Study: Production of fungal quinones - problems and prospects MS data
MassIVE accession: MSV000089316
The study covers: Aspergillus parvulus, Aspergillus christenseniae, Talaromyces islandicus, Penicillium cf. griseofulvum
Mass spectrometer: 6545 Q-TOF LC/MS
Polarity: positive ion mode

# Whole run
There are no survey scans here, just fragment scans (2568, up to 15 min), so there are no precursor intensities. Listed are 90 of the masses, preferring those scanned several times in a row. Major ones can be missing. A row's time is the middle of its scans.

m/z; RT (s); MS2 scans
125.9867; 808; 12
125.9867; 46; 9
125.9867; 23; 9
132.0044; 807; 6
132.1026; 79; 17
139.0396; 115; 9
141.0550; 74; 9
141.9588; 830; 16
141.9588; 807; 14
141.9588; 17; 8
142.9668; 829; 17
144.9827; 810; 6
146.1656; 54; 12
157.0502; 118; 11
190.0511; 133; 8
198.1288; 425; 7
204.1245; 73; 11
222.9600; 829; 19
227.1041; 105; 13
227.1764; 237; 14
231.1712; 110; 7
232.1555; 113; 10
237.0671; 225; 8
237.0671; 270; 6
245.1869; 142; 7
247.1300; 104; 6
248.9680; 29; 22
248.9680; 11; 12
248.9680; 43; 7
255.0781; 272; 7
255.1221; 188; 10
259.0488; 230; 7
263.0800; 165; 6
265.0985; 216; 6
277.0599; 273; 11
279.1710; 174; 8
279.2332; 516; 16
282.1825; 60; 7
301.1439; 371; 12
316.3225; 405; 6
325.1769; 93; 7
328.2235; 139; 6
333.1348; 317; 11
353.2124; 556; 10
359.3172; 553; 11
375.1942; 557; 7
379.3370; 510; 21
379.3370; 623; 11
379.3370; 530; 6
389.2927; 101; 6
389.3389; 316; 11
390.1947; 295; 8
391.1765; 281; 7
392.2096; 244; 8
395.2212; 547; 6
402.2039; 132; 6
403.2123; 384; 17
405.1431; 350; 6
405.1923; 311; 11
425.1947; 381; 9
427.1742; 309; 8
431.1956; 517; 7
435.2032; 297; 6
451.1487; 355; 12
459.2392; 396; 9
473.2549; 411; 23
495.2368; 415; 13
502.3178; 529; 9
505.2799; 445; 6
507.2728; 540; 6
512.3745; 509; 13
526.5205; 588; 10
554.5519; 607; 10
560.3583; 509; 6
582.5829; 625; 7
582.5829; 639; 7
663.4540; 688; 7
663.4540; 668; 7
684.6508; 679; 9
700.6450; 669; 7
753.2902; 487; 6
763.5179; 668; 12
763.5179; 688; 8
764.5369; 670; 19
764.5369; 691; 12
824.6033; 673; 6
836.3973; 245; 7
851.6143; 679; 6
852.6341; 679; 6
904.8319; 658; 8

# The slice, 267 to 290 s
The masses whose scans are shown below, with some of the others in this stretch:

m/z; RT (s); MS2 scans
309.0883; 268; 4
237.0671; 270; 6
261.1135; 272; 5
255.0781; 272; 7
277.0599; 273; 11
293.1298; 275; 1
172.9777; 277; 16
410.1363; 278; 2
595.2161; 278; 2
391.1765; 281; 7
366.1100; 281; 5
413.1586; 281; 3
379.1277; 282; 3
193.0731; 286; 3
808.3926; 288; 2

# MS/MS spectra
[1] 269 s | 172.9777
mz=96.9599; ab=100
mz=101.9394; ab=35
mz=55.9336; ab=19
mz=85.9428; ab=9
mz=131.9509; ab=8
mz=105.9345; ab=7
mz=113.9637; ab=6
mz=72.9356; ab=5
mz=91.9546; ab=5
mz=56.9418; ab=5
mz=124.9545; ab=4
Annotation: Reads as inorganic or metal-containing ion.

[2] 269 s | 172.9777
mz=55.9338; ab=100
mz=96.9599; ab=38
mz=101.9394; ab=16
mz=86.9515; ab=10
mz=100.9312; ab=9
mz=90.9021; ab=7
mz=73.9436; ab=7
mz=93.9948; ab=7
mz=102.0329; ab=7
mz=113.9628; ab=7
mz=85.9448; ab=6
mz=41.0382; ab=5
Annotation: Reads as inorganic or metal-containing ion.

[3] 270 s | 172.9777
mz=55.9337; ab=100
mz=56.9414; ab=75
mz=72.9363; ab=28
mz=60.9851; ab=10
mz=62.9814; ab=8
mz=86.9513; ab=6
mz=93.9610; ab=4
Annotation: Reads as inorganic or metal-containing ion.

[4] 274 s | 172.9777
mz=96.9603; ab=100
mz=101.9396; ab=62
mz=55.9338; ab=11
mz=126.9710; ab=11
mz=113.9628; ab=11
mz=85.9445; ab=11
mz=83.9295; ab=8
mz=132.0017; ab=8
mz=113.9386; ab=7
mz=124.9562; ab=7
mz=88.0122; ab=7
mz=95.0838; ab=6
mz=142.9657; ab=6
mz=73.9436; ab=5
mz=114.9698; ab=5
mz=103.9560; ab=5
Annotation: Reads as inorganic or metal-containing ion.

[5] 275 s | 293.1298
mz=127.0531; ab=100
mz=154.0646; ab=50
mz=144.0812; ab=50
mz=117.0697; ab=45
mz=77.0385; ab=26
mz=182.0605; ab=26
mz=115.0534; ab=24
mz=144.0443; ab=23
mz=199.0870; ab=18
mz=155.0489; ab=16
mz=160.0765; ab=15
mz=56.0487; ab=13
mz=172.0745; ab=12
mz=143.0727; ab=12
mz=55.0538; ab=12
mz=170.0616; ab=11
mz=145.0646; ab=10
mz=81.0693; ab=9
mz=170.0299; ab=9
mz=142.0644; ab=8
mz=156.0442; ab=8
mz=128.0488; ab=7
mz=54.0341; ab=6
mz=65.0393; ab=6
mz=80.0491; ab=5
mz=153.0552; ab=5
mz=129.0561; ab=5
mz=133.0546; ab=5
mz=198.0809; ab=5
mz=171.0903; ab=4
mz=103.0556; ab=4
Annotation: C18H17N2O2+; most likely C18H16N2O2 as [M+H]+. No structure assigned. A better scan would help confirm this.
Structure candidates for C18H16N2O2 [M+H]+, most likely first:
  4-({5-[(4-hydroxyphenyl)methyl]pyrazin-2-yl}methyl)phenol, Oc1ccc(Cc2cnc(Cc3ccc(O)cc3)cn2)cc1 (0.35)
  Lentzeacin C, Oc1ccc(Cc2cncc(Cc3ccc(O)cc3)n2)cc1 (0.19)
  none of these (0.46)
Fragment ions:
  199.0870 = C12H11N2O+ (C6H6O lost)
  182.0605 = C12H8NO+
  172.0745 = C11H10NO+
  171.0903 = C11H11N2+
  156.0442 = C10H6NO+
  155.0489 = C11H7O+
  154.0646 = C11H8N+
  145.0646 = C10H9O+
  144.0812 = C10H10N+
  144.0443 = C9H6NO+
  143.0727 = C10H9N+•
  142.0644 = C10H8N+
  128.0488 = C9H6N+
  127.0531 = C10H7+
  117.0697 = C9H9+
  115.0534 = C9H7+
  81.0693 = C6H9+
  80.0491 = C5H6N+
  77.0385 = C6H5+
  65.0393 = C5H5+
  56.0487 = C3H6N+
  55.0538 = C4H7+
  54.0341 = C3H4N+

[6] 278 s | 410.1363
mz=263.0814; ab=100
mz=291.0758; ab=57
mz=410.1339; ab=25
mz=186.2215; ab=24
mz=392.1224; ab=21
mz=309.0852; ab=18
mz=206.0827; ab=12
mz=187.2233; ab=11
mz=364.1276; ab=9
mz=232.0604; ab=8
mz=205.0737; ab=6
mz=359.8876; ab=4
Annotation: C21H20N3O6+; most likely C21H19N3O6 as [M+H]+. No structure assigned.
Fragment ions:
  410.1339 = C21H20N3O6+ precursor
  392.1224 = C21H18N3O5+ (H2O lost)
  364.1276 = C20H18N3O4+ (CH2O2 lost)
  309.0852 = C17H13N2O4+
  291.0758 = C17H11N2O3+
  263.0814 = C16H11N2O2+
  232.0604 = C12H10NO4+
  206.0827 = C14H10N2+•

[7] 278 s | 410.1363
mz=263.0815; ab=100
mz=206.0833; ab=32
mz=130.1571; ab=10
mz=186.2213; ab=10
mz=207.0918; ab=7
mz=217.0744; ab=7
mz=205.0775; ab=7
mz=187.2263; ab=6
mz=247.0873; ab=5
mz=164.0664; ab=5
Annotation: Tentative composition C21H20N3O6+.
Structure candidates for C21H19N3O6 [M+H]+, most likely first:
  O=C(O)CCC(NC(=O)c1cccc(Cc2n[nH]c(=O)c3ccccc23)c1)C(=O)O (in silico) (0.07)
  CC(O)C(NC(=O)c1cc2c([nH]c3ccccc32)c(-c2ccc(CO)o2)n1)C(=O)O (in silico) (0.07)
  none of these (0.86)
Fragment ions:
  263.0815 = C16H11N2O2+
  247.0873 = C16H11N2O+
  217.0744 = C15H9N2+
  207.0918 = C14H11N2+
  206.0833 = C14H10N2+•
  164.0664 = C4H10N3O4+

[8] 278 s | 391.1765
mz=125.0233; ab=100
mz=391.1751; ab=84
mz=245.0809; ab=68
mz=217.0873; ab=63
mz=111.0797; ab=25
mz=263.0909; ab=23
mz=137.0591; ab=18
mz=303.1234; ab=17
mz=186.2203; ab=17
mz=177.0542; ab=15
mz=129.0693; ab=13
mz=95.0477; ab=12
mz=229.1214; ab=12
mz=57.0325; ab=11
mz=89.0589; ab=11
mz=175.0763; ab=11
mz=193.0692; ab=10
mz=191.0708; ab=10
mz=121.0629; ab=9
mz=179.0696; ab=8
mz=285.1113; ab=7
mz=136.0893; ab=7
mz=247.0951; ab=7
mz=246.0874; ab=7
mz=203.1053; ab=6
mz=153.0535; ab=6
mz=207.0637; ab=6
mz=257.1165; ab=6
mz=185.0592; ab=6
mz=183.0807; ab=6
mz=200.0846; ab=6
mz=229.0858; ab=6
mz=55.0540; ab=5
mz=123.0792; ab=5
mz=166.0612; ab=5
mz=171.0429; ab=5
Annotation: C21H27O7+; most likely C21H26O7 as [M+H]+. No structure assigned. Likely class: Furofurans.
Structure candidates for C21H26O7 [M+H]+, most likely first:
  COc1cc(C=CC=CC=CC2OC3OC(C)C(C)(O)C3(C)C2O)oc(=O)c1 (in silico) (0.11)
  Cc1c(O)cc(=O)oc1C=CC=CC=CC1OC2OC(C)C(C)(O)C2(C)C1O (in silico) (0.04)
  none of these (0.85)
Fragment ions:
  391.1751 = C21H27O7+ precursor
  303.1234 = C17H19O5+ (C4H8O2 lost)
  285.1113 = C17H17O4+
  263.0909 = C14H15O5+
  257.1165 = C16H17O3+
  247.0951 = C14H15O4+
  245.0809 = C14H13O4+
  229.1214 = C15H17O2+
  229.0858 = C14H13O3+
  207.0637 = C11H11O4+
  203.1053 = C13H15O2+
  193.0692 = C7H13O6+
  191.0708 = C11H11O3+
  185.0592 = C12H9O2+
  183.0807 = C13H11O+
  179.0696 = C10H11O3+
  177.0542 = C10H9O3+
  171.0429 = C11H7O2+
  153.0535 = C8H9O3+
  137.0591 = C8H9O2+
  129.0693 = C10H9+
  125.0233 = C6H5O3+
  123.0792 = C8H11O+
  111.0797 = C7H11O+
  95.0477 = C6H7O+
  89.0589 = C4H9O2+
  57.0325 = C3H5O+
  55.0540 = C4H7+

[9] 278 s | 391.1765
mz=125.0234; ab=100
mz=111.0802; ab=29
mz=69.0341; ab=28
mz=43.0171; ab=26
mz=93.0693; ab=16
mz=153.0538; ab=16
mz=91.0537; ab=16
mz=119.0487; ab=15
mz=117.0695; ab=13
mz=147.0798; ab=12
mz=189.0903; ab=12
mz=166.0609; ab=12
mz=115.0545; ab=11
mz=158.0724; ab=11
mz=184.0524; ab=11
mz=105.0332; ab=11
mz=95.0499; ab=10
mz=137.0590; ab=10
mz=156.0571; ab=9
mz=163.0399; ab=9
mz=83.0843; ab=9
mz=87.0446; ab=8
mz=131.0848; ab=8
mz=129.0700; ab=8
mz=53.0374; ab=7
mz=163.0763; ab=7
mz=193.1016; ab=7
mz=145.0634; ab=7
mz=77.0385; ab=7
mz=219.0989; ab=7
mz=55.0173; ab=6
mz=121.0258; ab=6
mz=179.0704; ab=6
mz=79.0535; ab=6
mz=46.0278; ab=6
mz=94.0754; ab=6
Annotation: C21H27O7+; most likely C21H26O7 as [M+H]+. No structure assigned.
Structure candidates for C21H26O7 [M+H]+, most likely first:
  COc1cc(C=CC=CC=CC2OC3OC(C)C(C)(O)C3(C)C2O)oc(=O)c1 (in silico) (0.09)
  Cc1c(O)cc(=O)oc1C=CC=CC=CC1OC2OC(C)C(C)(O)C2(C)C1O (in silico) (0.04)
  none of these (0.87)
Fragment ions:
  193.1016 = C15H13+
  189.0903 = C12H13O2+
  184.0524 = C12H8O2+•
  179.0704 = C10H11O3+
  166.0609 = C9H10O3+•
  158.0724 = C11H10O+•
  153.0538 = C8H9O3+
  147.0798 = C10H11O+
  145.0634 = C10H9O+
  137.0590 = C8H9O2+
  131.0848 = C10H11+
  129.0700 = C10H9+
  125.0234 = C6H5O3+
  119.0487 = C8H7O+
  117.0695 = C9H9+
  115.0545 = C9H7+
  111.0802 = C7H11O+
  105.0332 = C7H5O+
  95.0499 = C6H7O+
  93.0693 = C7H9+
  91.0537 = C7H7+
  87.0446 = C4H7O2+
  83.0843 = C6H11+
  79.0535 = C6H7+
  77.0385 = C6H5+
  69.0341 = C4H5O+
  55.0173 = C3H3O+
  53.0374 = C4H5+
  43.0171 = C2H3O+

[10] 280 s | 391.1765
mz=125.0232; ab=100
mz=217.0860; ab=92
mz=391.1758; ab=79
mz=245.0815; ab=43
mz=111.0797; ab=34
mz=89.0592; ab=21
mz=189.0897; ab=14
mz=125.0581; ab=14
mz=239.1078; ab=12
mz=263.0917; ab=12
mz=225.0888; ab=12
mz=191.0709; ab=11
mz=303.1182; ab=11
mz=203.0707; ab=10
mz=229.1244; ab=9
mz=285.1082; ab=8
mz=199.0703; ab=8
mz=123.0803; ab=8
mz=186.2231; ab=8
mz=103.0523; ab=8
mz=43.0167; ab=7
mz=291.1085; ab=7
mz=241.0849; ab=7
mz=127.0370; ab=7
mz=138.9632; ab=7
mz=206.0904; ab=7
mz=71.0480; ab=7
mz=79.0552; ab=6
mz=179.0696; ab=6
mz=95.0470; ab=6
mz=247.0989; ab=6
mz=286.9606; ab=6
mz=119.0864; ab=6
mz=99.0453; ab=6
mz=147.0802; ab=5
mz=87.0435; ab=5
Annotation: C21H27O7+; most likely C21H26O7 as [M+H]+. No structure assigned. Likely class: Furofurans.
Structure candidates for C21H26O7 [M+H]+, most likely first:
  COc1cc(C=CC=CC=CC2OC3OC(C)C(C)(O)C3(C)C2O)oc(=O)c1 (in silico) (0.11)
  Cc1c(O)cc(=O)oc1C=CC=CC=CC1OC2OC(C)C(C)(O)C2(C)C1O (in silico) (0.04)
  none of these (0.85)
Fragment ions:
  391.1758 = C21H27O7+ precursor
  263.0917 = C14H15O5+
  245.0815 = C14H13O4+
  241.0849 = C15H13O3+
  225.0888 = C15H13O2+
  217.0860 = C13H13O3+
  203.0707 = C12H11O3+
  191.0709 = C11H11O3+
  189.0897 = C12H13O2+
  179.0696 = C10H11O3+
  147.0802 = C10H11O+
  125.0232 = C6H5O3+
  123.0803 = C8H11O+
  111.0797 = C7H11O+
  89.0592 = C4H9O2+
  87.0435 = C4H7O2+
  71.0480 = C4H7O+
  43.0167 = C2H3O+

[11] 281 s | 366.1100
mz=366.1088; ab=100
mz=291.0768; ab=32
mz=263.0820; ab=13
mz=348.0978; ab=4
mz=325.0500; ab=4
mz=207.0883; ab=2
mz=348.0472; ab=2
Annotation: C19H16N3O5+; most likely C19H15N3O5 as [M+H]+. No structure assigned.
Structure candidates for C19H15N3O5 [M+H]+, most likely first:
  O=C(O)CNC(=O)c1cc2c([nH]c3ccccc32)c(-c2ccc(CO)o2)n1 (in silico) (0.14)
  O=C(O)CNC(=O)c1cccc(Nc2c(Nc3ccccc3)c(=O)c2=O)c1 (0.05)
  O=C(O)CNC(=O)c1nc(-c2ccc(Oc3ccccc3)cn2)ccc1O (0.04)
  none of these (0.77)
Fragment ions:
  366.1088 = C19H16N3O5+ precursor
  348.0978 = C19H14N3O4+ (H2O lost)
  291.0768 = C17H11N2O3+ (C2H5NO2 lost)
  263.0820 = C16H11N2O2+

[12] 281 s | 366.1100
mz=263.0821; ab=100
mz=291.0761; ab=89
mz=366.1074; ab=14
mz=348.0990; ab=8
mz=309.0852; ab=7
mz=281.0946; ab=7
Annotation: C19H16N3O5+; most likely C19H15N3O5 as [M+H]+. No structure assigned.
Structure candidates for C19H15N3O5 [M+H]+, most likely first:
  O=C(O)CNC(=O)c1cc2c([nH]c3ccccc32)c(-c2ccc(CO)o2)n1 (in silico) (0.14)
  O=C(O)CNC(=O)c1cccc(Nc2c(Nc3ccccc3)c(=O)c2=O)c1 (0.05)
  O=C(O)CNC(=O)c1nc(-c2ccc(Oc3ccccc3)cn2)ccc1O (0.04)
  none of these (0.77)
Fragment ions:
  366.1074 = C19H16N3O5+ precursor
  348.0990 = C19H14N3O4+ (H2O lost)
  309.0852 = C17H13N2O4+ (C2H3NO lost)
  291.0761 = C17H11N2O3+ (C2H5NO2 lost)
  263.0821 = C16H11N2O2+

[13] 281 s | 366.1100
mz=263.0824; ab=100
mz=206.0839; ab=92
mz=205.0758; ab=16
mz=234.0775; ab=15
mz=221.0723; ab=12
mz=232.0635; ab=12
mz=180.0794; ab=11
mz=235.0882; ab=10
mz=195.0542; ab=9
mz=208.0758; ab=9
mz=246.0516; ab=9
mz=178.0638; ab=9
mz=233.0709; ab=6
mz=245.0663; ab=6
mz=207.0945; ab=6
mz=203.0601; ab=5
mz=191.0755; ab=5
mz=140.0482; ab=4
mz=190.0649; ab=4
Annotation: C19H16N3O5+; most likely C19H15N3O5 as [M+H]+. No structure assigned.
Structure candidates for C19H15N3O5 [M+H]+, most likely first:
  O=C(O)CNC(=O)c1cc2c([nH]c3ccccc32)c(-c2ccc(CO)o2)n1 (in silico) (0.15)
  none of these (0.85)
Fragment ions:
  263.0824 = C16H11N2O2+
  234.0775 = C15H10N2O+•
  233.0709 = C15H9N2O+
  232.0635 = C15H8N2O+•
  208.0758 = C14H10NO+
  206.0839 = C14H10N2+•
  205.0758 = C14H9N2+
  195.0542 = C12H7N2O+
  190.0649 = C14H8N+
  180.0794 = C13H10N+
  178.0638 = C13H8N+
  140.0482 = C10H6N+

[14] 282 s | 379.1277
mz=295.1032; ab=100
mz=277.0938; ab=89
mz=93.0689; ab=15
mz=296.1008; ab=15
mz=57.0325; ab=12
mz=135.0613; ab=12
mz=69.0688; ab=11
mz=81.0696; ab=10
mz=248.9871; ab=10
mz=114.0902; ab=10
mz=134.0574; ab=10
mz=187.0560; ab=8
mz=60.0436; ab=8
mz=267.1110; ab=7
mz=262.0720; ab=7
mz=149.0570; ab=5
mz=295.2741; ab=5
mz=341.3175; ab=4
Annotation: Tentative composition C19H20N2NaO5+. Another ion of the same compound would help confirm this.
Fragment ions:
  296.1008 = C16H17NaO4+•
  295.1032 = C15H16N2NaO3+ (C4H4O2 lost)
  277.0938 = C15H14N2NaO2+
  187.0560 = C6H12NaO5+
  149.0570 = C7H10NaO2+
  134.0574 = C6H9NNaO+
  114.0902 = C6H12NO+
  93.0689 = C7H9+
  81.0696 = C6H9+
  69.0688 = C5H9+
  60.0436 = C2H6NO+
  57.0325 = C3H5O+

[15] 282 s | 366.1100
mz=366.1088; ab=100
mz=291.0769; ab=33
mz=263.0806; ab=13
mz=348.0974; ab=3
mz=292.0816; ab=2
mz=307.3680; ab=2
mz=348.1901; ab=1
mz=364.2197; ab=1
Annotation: C19H16N3O5+; most likely C19H15N3O5 as [M+H]+. No structure assigned.
Structure candidates for C19H15N3O5 [M+H]+, most likely first:
  O=C(O)CNC(=O)c1cc2c([nH]c3ccccc32)c(-c2ccc(CO)o2)n1 (in silico) (0.14)
  O=C(O)CNC(=O)c1cccc(Nc2c(Nc3ccccc3)c(=O)c2=O)c1 (0.05)
  O=C(O)CNC(=O)c1nc(-c2ccc(Oc3ccccc3)cn2)ccc1O (0.04)
  none of these (0.77)
Fragment ions:
  366.1088 = C19H16N3O5+ precursor
  348.0974 = C19H14N3O4+ (H2O lost)
  291.0769 = C17H11N2O3+ (C2H5NO2 lost)
  263.0806 = C16H11N2O2+

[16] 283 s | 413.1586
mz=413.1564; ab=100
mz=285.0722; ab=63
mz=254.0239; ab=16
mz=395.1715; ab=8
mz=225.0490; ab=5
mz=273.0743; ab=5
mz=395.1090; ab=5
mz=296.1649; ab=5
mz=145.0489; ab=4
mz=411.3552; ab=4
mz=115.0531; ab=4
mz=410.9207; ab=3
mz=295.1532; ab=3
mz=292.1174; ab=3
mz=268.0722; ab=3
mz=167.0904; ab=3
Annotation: Appears at about the same time as scan 8, and together they fit one molecule, C21H26O7, as [M+H]+ there and [M+Na]+ here. The ion is then C21H26NaO7+.
Fragment ions:
  413.1564 = C21H26NaO7+ precursor
  295.1532 = C16H23O5+
  285.0722 = C14H14NaO5+
  167.0904 = C6H15O5+
  145.0489 = C6H9O4+
  115.0531 = C9H7+

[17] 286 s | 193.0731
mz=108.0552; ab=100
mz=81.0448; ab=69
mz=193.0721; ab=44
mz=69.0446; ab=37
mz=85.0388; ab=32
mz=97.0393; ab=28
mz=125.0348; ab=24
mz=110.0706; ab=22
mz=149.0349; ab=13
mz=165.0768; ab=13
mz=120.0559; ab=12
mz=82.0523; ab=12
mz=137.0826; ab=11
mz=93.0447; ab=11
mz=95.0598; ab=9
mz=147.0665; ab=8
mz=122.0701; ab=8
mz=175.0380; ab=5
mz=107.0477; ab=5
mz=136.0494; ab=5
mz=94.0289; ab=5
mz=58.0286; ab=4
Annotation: Ion formula C8H9N4O2+; adduct and structure open.
Fragment ions:
  193.0721 = C8H9N4O2+ precursor
  165.0768 = C7H9N4O+ (CO lost)
  149.0349 = C7H5N2O2+ (CH4N2 lost)
  147.0665 = C7H7N4+ (CH2O2 lost)
  137.0826 = C6H9N4+ (C2O2 lost)
  136.0494 = C6H6N3O+ (C2H3NO lost)
  125.0348 = C5H5N2O2+ (C3H4N2 lost)
  122.0701 = C6H8N3+ (C2HNO2 lost)
  120.0559 = C6H6N3+ (C2H3NO2 lost)
  110.0706 = C5H8N3+ (C3HNO2 lost)
  108.0552 = C5H6N3+ (C3H3NO2 lost)
  97.0393 = C4H5N2O+ (C4H4N2O lost)
  95.0598 = C5H7N2+ (C3H2N2O2 lost)
  94.0289 = C5H4NO+ (C3H5N3O lost)
  93.0447 = C5H5N2+
  85.0388 = C3H5N2O+
  81.0448 = C4H5N2+
  69.0446 = C3H5N2+
  58.0286 = C2H4NO+

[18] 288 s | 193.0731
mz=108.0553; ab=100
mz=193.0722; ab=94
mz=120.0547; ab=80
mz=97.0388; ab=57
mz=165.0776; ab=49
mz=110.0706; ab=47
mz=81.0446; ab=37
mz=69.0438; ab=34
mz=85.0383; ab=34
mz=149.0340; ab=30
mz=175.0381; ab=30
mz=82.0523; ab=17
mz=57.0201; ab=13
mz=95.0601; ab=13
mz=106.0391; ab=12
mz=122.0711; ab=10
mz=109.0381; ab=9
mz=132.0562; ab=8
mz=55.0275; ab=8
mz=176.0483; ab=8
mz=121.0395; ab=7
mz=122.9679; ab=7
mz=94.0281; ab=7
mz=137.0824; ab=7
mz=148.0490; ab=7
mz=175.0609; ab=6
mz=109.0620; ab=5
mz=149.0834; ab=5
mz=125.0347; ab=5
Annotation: Ion formula C8H9N4O2+; adduct and structure open.
Fragment ions:
  193.0722 = C8H9N4O2+ precursor
  175.0609 = C8H7N4O+ (H2O lost)
  175.0381 = C8H5N3O2+•
  165.0776 = C7H9N4O+ (CO lost)
  149.0340 = C7H5N2O2+ (CH4N2 lost)
  148.0490 = C7H6N3O+ (CH3NO lost)
  137.0824 = C6H9N4+ (C2O2 lost)
  132.0562 = C7H6N3+ (CH3NO2 lost)
  125.0347 = C5H5N2O2+ (C3H4N2 lost)
  122.0711 = C6H8N3+ (C2HNO2 lost)
  121.0395 = C6H5N2O+ (C2H4N2O lost)
  120.0547 = C6H6N3+ (C2H3NO2 lost)
  110.0706 = C5H8N3+ (C3HNO2 lost)
  109.0381 = C5H5N2O+ (C3H4N2O lost)
  108.0553 = C5H6N3+ (C3H3NO2 lost)
  106.0391 = C5H4N3+ (C3H5NO2 lost)
  97.0388 = C4H5N2O+ (C4H4N2O lost)
  95.0601 = C5H7N2+ (C3H2N2O2 lost)
  94.0281 = C5H4NO+ (C3H5N3O lost)
  85.0383 = C3H5N2O+
  81.0446 = C4H5N2+
  69.0438 = C3H5N2+

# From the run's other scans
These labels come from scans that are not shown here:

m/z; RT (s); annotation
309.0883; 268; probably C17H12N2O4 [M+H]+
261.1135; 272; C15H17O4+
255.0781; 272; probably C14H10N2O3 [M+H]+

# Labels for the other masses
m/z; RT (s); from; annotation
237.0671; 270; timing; probably [M+H-H2O]+ of the molecule that gives 255.0781 (C14H10N2O3)
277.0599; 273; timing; probably [M+Na]+ of the molecule that gives 255.0781 (C14H10N2O3)
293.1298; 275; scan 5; probably C18H16N2O2 [M+H]+
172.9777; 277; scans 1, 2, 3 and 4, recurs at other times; probably an inorganic or metal-containing ion (perhaps background, or a peak's tail)
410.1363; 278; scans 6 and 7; probably C21H19N3O6 [M+H]+
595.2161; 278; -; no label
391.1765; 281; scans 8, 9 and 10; probably C21H26O7 [M+H]+
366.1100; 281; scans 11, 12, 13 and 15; probably C19H15N3O5 [M+H]+
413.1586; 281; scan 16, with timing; probably [M+Na]+ of the molecule that gives 391.1765 (C21H26O7)
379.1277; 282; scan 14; tentatively C19H20N2NaO5+
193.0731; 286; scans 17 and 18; C8H9N4O2+
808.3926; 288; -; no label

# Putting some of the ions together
- At 272 s, 3 masses probably come from one molecule, C14H10N2O3: 255.0781 [M+H]+, 277.0599 [M+Na]+ and 237.0671 [M+H-H2O]+.
- At 281 s, 2 masses probably come from one molecule, C21H26O7: 391.1765 [M+H]+ and 413.1586 [M+Na]+.